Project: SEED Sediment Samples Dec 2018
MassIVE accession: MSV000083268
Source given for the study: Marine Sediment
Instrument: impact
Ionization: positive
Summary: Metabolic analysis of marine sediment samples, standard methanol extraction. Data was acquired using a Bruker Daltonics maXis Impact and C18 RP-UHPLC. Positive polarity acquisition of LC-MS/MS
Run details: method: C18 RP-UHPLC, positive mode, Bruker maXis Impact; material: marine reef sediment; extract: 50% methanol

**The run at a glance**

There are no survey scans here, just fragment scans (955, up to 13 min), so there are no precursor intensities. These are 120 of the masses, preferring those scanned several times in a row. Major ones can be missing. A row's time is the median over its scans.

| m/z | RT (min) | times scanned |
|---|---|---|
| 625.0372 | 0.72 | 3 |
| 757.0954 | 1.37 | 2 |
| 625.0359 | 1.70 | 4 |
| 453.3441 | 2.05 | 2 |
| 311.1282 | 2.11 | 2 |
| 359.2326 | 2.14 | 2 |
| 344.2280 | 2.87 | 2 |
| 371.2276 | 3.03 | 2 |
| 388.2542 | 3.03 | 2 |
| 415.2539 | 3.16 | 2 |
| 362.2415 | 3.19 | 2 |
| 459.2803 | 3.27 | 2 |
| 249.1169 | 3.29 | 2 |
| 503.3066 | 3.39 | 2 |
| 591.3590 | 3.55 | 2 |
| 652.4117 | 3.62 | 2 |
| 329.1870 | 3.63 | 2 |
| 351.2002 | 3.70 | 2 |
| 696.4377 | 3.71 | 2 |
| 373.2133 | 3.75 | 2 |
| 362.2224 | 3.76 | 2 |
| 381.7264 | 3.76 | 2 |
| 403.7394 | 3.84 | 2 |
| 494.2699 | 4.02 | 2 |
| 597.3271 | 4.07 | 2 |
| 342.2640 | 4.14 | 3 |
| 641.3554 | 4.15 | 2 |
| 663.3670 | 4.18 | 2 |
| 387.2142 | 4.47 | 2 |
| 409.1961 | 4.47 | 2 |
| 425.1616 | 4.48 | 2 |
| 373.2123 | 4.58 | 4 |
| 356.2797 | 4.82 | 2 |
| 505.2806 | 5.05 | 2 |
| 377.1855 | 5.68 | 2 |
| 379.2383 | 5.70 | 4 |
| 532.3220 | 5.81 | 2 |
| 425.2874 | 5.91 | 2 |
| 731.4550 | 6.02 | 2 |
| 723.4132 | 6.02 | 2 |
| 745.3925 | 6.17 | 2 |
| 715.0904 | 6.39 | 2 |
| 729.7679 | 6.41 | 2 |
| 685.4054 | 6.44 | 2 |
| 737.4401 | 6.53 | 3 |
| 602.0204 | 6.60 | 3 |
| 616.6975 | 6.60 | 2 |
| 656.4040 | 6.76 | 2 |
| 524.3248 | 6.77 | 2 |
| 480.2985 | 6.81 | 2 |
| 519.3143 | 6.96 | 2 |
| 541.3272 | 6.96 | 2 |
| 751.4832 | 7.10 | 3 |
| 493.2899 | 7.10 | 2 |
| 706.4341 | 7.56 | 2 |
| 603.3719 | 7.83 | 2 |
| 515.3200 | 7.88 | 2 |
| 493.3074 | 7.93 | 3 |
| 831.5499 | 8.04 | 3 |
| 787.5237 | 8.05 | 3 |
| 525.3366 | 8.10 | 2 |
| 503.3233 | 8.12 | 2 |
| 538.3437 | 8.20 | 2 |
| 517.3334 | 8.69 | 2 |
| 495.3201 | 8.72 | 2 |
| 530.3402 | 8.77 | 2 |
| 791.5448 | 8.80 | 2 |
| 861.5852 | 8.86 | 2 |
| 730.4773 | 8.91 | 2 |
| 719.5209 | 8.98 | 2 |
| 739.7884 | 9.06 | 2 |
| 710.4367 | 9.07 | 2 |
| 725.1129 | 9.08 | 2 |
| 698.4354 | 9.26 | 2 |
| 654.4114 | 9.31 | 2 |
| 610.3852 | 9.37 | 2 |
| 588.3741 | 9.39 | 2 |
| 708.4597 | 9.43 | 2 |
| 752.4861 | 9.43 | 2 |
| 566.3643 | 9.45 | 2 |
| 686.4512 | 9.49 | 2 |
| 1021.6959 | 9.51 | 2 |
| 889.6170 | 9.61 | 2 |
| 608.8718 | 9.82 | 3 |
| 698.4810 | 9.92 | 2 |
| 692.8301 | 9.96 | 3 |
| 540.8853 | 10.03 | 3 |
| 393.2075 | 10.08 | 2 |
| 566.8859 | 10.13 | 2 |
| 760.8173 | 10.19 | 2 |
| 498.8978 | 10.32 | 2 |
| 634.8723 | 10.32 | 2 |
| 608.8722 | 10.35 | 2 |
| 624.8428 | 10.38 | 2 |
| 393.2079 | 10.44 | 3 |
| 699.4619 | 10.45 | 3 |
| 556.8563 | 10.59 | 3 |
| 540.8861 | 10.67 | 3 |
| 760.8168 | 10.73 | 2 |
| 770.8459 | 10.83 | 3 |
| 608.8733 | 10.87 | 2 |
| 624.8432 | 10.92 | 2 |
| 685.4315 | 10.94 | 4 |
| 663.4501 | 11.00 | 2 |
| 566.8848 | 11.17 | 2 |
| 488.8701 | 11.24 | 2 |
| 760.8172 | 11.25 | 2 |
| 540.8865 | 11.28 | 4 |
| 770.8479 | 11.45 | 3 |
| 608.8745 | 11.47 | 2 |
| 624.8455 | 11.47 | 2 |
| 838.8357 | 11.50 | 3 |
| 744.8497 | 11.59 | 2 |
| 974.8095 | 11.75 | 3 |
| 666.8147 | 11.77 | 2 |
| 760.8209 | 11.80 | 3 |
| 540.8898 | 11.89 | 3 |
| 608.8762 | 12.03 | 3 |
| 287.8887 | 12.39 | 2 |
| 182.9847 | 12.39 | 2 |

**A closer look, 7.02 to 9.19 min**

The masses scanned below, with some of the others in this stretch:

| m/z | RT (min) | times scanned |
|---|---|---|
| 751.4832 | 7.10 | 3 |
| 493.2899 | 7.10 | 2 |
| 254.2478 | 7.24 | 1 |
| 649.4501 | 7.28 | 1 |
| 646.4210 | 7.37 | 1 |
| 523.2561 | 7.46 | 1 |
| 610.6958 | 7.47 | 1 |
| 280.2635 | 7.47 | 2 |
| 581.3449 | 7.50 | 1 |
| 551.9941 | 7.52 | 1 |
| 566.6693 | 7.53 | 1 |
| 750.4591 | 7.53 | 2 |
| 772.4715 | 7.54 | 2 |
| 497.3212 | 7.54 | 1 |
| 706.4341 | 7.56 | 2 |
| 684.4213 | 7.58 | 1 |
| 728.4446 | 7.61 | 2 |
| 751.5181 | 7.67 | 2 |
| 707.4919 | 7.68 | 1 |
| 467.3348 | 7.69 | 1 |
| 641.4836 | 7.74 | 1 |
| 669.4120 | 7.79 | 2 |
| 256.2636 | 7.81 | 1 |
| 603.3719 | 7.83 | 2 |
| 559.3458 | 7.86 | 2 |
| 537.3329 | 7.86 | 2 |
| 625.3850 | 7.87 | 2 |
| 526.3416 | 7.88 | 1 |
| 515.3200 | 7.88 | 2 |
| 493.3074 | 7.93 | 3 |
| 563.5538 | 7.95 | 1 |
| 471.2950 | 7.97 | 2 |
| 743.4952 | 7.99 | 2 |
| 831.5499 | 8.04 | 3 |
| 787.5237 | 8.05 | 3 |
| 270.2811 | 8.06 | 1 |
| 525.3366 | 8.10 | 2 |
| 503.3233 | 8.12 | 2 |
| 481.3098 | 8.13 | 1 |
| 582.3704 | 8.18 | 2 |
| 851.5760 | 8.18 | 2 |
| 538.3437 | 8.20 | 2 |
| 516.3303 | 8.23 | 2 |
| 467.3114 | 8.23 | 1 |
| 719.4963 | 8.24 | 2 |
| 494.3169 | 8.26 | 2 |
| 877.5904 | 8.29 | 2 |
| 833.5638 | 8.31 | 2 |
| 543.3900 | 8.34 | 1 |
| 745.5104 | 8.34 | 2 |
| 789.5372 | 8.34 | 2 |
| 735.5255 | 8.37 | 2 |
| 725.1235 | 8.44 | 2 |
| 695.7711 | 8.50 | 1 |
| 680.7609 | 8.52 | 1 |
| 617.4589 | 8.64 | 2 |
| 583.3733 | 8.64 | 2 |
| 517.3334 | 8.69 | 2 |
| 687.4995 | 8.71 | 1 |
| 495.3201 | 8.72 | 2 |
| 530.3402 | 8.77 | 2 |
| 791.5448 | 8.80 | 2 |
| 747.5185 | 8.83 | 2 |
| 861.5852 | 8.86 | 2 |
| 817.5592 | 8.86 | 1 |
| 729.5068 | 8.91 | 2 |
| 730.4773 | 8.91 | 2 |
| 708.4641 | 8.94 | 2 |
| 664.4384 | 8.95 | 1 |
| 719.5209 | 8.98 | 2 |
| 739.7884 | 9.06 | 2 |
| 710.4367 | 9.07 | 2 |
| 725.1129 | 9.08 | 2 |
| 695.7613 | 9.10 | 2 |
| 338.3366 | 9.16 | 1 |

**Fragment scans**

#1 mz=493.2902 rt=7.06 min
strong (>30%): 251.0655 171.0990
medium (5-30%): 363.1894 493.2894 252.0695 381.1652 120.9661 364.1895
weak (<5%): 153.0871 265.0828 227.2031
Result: Ion C22H47NaO8P+, likely [M+Na]+ of C22H47O8P; structure open.
Peaks:
- 171.0990 = C7H16NaO3+
- 251.0655 = C7H17NaO6P+
- 363.1894 = C15H33NaO6P+
- 381.1652 = C14H31NaO8P+
- 493.2894 = C22H47NaO8P+ (precursor)

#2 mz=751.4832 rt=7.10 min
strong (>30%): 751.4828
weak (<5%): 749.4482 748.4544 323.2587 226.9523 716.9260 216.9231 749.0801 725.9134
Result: Tentative composition C36H72NaO14+. This scan alone may not settle the call.

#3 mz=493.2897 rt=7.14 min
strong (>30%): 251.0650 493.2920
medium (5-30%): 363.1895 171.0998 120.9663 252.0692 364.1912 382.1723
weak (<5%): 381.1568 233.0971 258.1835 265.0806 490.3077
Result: Ion C22H47NaO8P+, likely [M+Na]+ of C22H47O8P; structure open.
Peaks:
- 171.0998 = C7H16NaO3+
- 251.0650 = C7H17NaO6P+
- 363.1895 = C15H33NaO6P+
- 493.2920 = C22H47NaO8P+ (precursor)

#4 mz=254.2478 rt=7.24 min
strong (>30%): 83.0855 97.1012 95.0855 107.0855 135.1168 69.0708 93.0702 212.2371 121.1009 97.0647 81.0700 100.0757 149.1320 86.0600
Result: Ion C16H32NO+, likely [M+H]+ of C16H31NO; structure open. Likely class: Fatty Acyls.
Peaks:
- 69.0708 = C5H9+
- 81.0700 = C6H9+
- 83.0855 = C6H11+
- 86.0600 = C4H8NO+
- 93.0702 = C7H9+
- 95.0855 = C7H11+
- 97.0647 = C6H9O+
- 97.1012 = C7H13+
- 100.0757 = C5H10NO+
- 107.0855 = C8H11+
- 121.1009 = C9H13+
- 135.1168 = C10H15+
- 212.2371 = C14H30N+ loss of C2H2O

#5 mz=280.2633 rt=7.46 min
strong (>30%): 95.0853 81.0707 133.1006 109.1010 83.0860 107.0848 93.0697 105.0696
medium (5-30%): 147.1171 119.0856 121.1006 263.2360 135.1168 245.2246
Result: Tentatively the lipid FA 18:2 amide (C18H33NO, [M+H]+).
Peaks:
- 81.0707 = C6H9+
- 83.0860 = C6H11+
- 93.0697 = C7H9+
- 95.0853 = C7H11+
- 105.0696 = C8H9+
- 107.0848 = C8H11+
- 109.1010 = C8H13+
- 119.0856 = C9H11+
- 121.1006 = C9H13+
- 133.1006 = C10H13+
- 135.1168 = C10H15+
- 147.1171 = C11H15+
- 263.2360 = C18H31O+ loss of NH3

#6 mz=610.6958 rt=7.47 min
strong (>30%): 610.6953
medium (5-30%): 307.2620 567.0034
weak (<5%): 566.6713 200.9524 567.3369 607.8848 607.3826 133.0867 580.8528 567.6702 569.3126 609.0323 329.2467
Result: No confident match or formula.

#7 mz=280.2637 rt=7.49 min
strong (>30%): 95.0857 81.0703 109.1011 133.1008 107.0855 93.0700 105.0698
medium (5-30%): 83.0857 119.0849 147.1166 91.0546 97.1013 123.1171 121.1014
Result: Tentatively the lipid FA 18:2 amide (C18H33NO, [M+H]+).
Peaks:
- 81.0703 = C6H9+
- 83.0857 = C6H11+
- 91.0546 = C7H7+
- 93.0700 = C7H9+
- 95.0857 = C7H11+
- 97.1013 = C7H13+
- 105.0698 = C8H9+
- 107.0855 = C8H11+
- 109.1011 = C8H13+
- 119.0849 = C9H11+
- 121.1014 = C9H13+
- 123.1171 = C9H15+
- 133.1008 = C10H13+
- 147.1166 = C11H15+

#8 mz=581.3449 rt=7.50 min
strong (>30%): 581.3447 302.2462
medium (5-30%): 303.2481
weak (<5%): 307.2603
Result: Tentative composition C33H54ClO4S+. This scan alone may not settle the call.

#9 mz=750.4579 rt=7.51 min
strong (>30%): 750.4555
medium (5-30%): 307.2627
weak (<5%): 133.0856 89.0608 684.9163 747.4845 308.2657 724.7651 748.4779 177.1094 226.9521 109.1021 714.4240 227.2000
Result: Small ions: 133.0856 C6H13O3+. Commonly read as 133.0856 (polyethylene glycol unit), though other structures fit.

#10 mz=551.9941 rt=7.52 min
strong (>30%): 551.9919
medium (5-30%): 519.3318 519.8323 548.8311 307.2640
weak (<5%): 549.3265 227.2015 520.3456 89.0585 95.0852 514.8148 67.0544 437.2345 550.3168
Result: Small ions: 95.0852 C7H11+, 67.0544 C5H7+.

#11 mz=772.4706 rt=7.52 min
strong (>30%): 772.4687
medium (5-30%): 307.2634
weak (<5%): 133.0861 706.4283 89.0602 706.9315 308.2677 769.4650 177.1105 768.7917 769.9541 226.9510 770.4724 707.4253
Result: Small ions: 133.0861 C6H13O3+, 89.0602 C4H9O2+. Commonly read as 133.0861 (polyethylene glycol unit), 89.0602 (polyethylene glycol unit), though other structures fit.

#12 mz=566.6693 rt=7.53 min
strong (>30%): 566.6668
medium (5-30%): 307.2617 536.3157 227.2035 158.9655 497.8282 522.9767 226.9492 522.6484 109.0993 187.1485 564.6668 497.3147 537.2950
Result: Likely inorganic or metal-containing ion. This scan alone may not settle the call.

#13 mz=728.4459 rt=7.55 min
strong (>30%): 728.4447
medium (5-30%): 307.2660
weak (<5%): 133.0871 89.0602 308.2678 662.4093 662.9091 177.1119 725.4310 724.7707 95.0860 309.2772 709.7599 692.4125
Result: Small ions: 95.0860 C7H11+, 89.0602 C4H9O2+. Commonly read as 89.0602 (polyethylene glycol unit), though other structures fit.

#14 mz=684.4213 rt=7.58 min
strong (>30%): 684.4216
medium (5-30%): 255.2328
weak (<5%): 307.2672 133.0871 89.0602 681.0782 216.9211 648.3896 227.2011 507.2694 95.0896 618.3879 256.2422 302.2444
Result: Small ions: 89.0602 C4H9O2+. Commonly read as 89.0602 (polyethylene glycol unit), though other structures fit.

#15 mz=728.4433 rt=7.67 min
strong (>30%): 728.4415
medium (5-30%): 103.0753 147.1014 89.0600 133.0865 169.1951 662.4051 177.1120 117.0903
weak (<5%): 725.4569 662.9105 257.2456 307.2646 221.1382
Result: Small ions: 169.1951 C12H25+, 147.1014 C7H15O3+, 133.0865 C6H13O3+, 103.0753 C5H11O2+, 89.0600 C4H9O2+. Commonly read as 133.0865 (polyethylene glycol unit), 89.0600 (polyethylene glycol unit), though other structures fit.

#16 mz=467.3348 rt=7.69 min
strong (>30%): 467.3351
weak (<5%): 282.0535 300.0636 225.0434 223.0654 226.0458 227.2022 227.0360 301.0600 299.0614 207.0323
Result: Likely siloxane background ion. This scan alone may not settle the call.

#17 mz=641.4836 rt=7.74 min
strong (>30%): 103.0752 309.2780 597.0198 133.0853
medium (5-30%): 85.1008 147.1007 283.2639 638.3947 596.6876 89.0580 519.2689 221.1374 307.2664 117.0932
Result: Tentative composition C33H69O11+.
Chance of each structure for C33H68O11 [M+H]+:
- 8% CCCCCCCCCCCCOCCOCCCOCCOCCOCCOCCOCCOCCOCCOCCO
- 8% CCCCCCCCCCOCC(C)OCC(C)OCC(C)OCCOCCOCCOCCOCCOCCOCCO
- 6% C13-Alcohol-10-ethoxylate, CCCCCCCCCCCCCOCCOCCOCCOCCOCCOCCOCCOCCOCCOCCO
- 4% CCCCCCCOCCOCCOCCOCCOCC(O)COCCOCCOCCOCCOCCCCCCC
- 74% not listed
Peaks:
- 85.1008 = C6H13+
- 103.0752 = C5H11O2+
- 133.0853 = C6H13O3+
- 147.1007 = C7H15O3+
- 221.1374 = C10H21O5+
- 283.2639 = C18H35O2+
- 309.2780 = C20H37O2+

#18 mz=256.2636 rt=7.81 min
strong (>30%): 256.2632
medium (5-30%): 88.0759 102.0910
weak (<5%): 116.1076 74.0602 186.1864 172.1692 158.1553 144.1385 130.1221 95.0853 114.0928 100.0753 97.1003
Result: [M+H]+ of C16H33NO; probably Palmitamide, CCCCCCCCCCCCCCCC(N)=O or a near isomer. Likely class: Fatty Acyls.
Peaks:
- 74.0602 = C3H8NO+
- 88.0759 = C4H10NO+
- 95.0853 = C7H11+
- 97.1003 = C7H13+
- 100.0753 = C5H10NO+
- 102.0910 = C5H12NO+
- 116.1076 = C6H14NO+
- 130.1221 = C7H16NO+
- 144.1385 = C8H18NO+
- 172.1692 = C10H22NO+ loss of C6H12
- 256.2632 = C16H34NO+ (precursor)

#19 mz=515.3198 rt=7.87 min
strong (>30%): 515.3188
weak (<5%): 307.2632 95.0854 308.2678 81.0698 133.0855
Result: Small ions: 133.0855 C6H13O3+, 95.0854 C7H11+, 81.0698 C6H9+. Commonly read as 133.0855 (polyethylene glycol unit), though other structures fit. Tentative formulas, best first: C25H48NaO9+, score 0.40.

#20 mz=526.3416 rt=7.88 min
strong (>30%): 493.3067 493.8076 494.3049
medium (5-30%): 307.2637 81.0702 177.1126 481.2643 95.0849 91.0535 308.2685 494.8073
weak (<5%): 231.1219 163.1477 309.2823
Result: Small ions: 95.0849 C7H11+, 81.0702 C6H9+.

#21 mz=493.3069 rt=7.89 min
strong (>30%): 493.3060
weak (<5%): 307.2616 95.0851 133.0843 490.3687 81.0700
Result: Tentative composition C30H41N2O4+. This scan alone may not settle the call.

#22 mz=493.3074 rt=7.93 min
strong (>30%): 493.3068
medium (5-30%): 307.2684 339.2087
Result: Tentative composition C30H41N2O4+. This scan alone may not settle the call.

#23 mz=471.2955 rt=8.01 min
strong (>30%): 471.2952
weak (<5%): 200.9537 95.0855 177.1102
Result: Tentative composition C25H43O8+. This scan alone may not settle the call.

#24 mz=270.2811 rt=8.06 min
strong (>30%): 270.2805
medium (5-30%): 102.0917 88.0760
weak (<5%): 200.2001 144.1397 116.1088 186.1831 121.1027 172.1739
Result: Small ions: 102.0917 C5H12NO+, 88.0760 C4H10NO+.

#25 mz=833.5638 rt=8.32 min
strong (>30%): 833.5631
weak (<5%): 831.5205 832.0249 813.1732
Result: Tentative composition C42H82NaO14+. This ion alone may not settle the call.

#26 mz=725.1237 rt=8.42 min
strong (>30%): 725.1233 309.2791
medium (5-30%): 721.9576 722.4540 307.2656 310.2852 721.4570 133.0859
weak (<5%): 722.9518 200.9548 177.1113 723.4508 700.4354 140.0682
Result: Small ions: 133.0859 C6H13O3+. Commonly read as 133.0859 (polyethylene glycol unit), though other structures fit.

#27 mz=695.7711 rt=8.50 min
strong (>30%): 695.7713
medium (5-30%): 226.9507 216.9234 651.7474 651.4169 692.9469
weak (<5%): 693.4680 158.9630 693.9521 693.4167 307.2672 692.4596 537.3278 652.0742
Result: Likely inorganic or metal-containing ion. This scan alone may not settle the call.

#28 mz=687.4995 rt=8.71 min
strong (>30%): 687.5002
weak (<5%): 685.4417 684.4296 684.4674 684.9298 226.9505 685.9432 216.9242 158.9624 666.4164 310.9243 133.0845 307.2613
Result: Likely inorganic or metal-containing ion. This scan alone may not settle the call.

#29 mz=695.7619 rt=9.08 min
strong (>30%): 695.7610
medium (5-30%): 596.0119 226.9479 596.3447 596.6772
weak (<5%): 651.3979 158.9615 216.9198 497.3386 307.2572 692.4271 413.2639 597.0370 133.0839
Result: Likely inorganic or metal-containing ion. This scan alone may not settle the call.

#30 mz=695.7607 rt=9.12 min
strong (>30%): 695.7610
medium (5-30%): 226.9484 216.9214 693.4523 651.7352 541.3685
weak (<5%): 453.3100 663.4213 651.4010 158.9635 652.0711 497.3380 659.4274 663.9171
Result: Likely inorganic or metal-containing ion. This scan alone may not settle the call.

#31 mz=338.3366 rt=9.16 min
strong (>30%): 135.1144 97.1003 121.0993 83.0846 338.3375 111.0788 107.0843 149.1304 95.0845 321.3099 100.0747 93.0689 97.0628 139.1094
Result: Mass differences fit NH3 to 321.3099.

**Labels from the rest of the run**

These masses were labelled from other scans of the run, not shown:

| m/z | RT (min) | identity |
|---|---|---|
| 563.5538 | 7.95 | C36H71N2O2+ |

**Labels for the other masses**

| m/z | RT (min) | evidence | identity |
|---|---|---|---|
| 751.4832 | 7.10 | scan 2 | tentatively C36H72NaO14+, in a PEG-type series, so probably a contaminant |
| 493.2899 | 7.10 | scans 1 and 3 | probably C22H47O8P [M+Na]+ |
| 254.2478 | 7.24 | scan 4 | probably C16H31NO [M+H]+ |
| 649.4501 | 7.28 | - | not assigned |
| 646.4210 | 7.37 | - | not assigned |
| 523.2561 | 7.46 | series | probably a PEG-type polymer or detergent, in a series with steps of C2H4O |
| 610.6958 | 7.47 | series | probably a PEG-type polymer or detergent, in a series with steps of C2H4O |
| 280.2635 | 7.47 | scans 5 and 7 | tentatively FA 18:2 amide, C18H33NO [M+H]+ |
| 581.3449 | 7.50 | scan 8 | tentatively C33H54ClO4S+, in a PEG-type series, so probably a contaminant |
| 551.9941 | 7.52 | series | probably a PEG-type polymer or detergent, in a series with steps of C2H4O |
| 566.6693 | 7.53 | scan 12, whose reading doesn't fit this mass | probably a PEG-type polymer or detergent, in a series with steps of C2H4O |
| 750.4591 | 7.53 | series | probably a PEG-type polymer or detergent, in a series with steps of C2H4O |
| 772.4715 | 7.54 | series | probably a PEG-type polymer or detergent, in a series with steps of C2H4O |
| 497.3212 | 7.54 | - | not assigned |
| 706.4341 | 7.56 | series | probably a PEG-type polymer or detergent, in a series with steps of C2H4O |
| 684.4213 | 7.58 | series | probably a PEG-type polymer or detergent, in a series with steps of C2H4O |
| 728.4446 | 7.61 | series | probably a PEG-type polymer or detergent, in a series with steps of C2H4O |
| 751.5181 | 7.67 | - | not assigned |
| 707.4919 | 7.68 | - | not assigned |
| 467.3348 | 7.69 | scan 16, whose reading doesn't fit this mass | not assigned |
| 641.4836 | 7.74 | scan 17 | tentatively C33H69O11+ |
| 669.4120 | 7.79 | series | probably a PEG-type polymer or detergent, in a series with steps of C2H4O |
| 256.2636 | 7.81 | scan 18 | likely Palmitamide or an isomer, C16H33NO [M+H]+, usually a lab contaminant |
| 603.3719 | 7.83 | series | probably a PEG-type polymer or detergent, in a series with steps of C2H4O |
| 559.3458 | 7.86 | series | probably a PEG-type polymer or detergent, in a series with steps of C2H4O |
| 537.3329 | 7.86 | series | probably a PEG-type polymer or detergent, in a series with steps of C2H4O |
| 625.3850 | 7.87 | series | probably a PEG-type polymer or detergent, in a series with steps of C2H4O |
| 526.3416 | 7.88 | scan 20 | not assigned |
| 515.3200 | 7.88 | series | probably a PEG-type polymer or detergent, in a series with steps of C2H4O |
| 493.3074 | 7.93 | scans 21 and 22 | tentatively C30H41N2O4+ |
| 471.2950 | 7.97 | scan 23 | tentatively C25H43O8+, in a PEG-type series, so probably a contaminant |
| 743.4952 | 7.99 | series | probably a PEG-type polymer or detergent, in a series with steps of C2H4O |
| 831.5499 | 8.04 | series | probably a PEG-type polymer or detergent, in a series with steps of C2H4O |
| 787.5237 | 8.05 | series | probably a PEG-type polymer or detergent, in a series with steps of C2H4O |
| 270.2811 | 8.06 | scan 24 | not assigned |
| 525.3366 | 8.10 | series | probably a PEG-type polymer or detergent, in a series with steps of C2H4O |
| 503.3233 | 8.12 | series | probably a PEG-type polymer or detergent, in a series with steps of C2H4O |
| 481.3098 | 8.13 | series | probably a PEG-type polymer or detergent, in a series with steps of C2H4O |
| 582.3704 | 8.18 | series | probably a PEG-type polymer or detergent, in a series with steps of C2H4O |
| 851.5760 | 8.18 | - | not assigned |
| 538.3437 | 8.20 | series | probably a PEG-type polymer or detergent, in a series with steps of C2H4O |
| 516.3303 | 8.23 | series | probably a PEG-type polymer or detergent, in a series with steps of C2H4O |
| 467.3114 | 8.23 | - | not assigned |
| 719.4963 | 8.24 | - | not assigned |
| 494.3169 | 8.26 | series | probably a PEG-type polymer or detergent, in a series with steps of C2H4O |
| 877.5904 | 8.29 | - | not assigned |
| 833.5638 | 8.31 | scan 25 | tentatively C42H82NaO14+ |
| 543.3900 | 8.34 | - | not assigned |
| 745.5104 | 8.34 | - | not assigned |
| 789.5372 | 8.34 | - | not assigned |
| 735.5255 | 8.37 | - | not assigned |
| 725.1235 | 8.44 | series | probably a PEG-type polymer or detergent, in a series with steps of C2H4O |
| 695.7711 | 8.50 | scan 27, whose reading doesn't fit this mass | probably a PEG-type polymer or detergent, in a series with steps of C2H4O |
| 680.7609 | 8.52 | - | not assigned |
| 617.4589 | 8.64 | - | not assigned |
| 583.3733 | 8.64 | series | probably a PEG-type polymer or detergent, in a series with steps of C2H4O |
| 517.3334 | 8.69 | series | probably a PEG-type polymer or detergent, in a series with steps of C2H4O |
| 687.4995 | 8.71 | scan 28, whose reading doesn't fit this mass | not assigned |
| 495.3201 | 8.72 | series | probably a PEG-type polymer or detergent, in a series with steps of C2H4O |
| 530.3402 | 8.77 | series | probably a PEG-type polymer or detergent, in a series with steps of C2H4O |
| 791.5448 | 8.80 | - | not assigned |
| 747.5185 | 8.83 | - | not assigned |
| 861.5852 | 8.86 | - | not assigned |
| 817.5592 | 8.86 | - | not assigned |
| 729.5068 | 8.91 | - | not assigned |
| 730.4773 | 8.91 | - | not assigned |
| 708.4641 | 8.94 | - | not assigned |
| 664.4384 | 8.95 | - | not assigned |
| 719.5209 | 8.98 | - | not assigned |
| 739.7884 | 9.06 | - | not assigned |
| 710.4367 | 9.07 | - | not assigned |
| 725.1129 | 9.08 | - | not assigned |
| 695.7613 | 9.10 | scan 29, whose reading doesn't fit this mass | not assigned |
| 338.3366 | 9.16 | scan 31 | not assigned |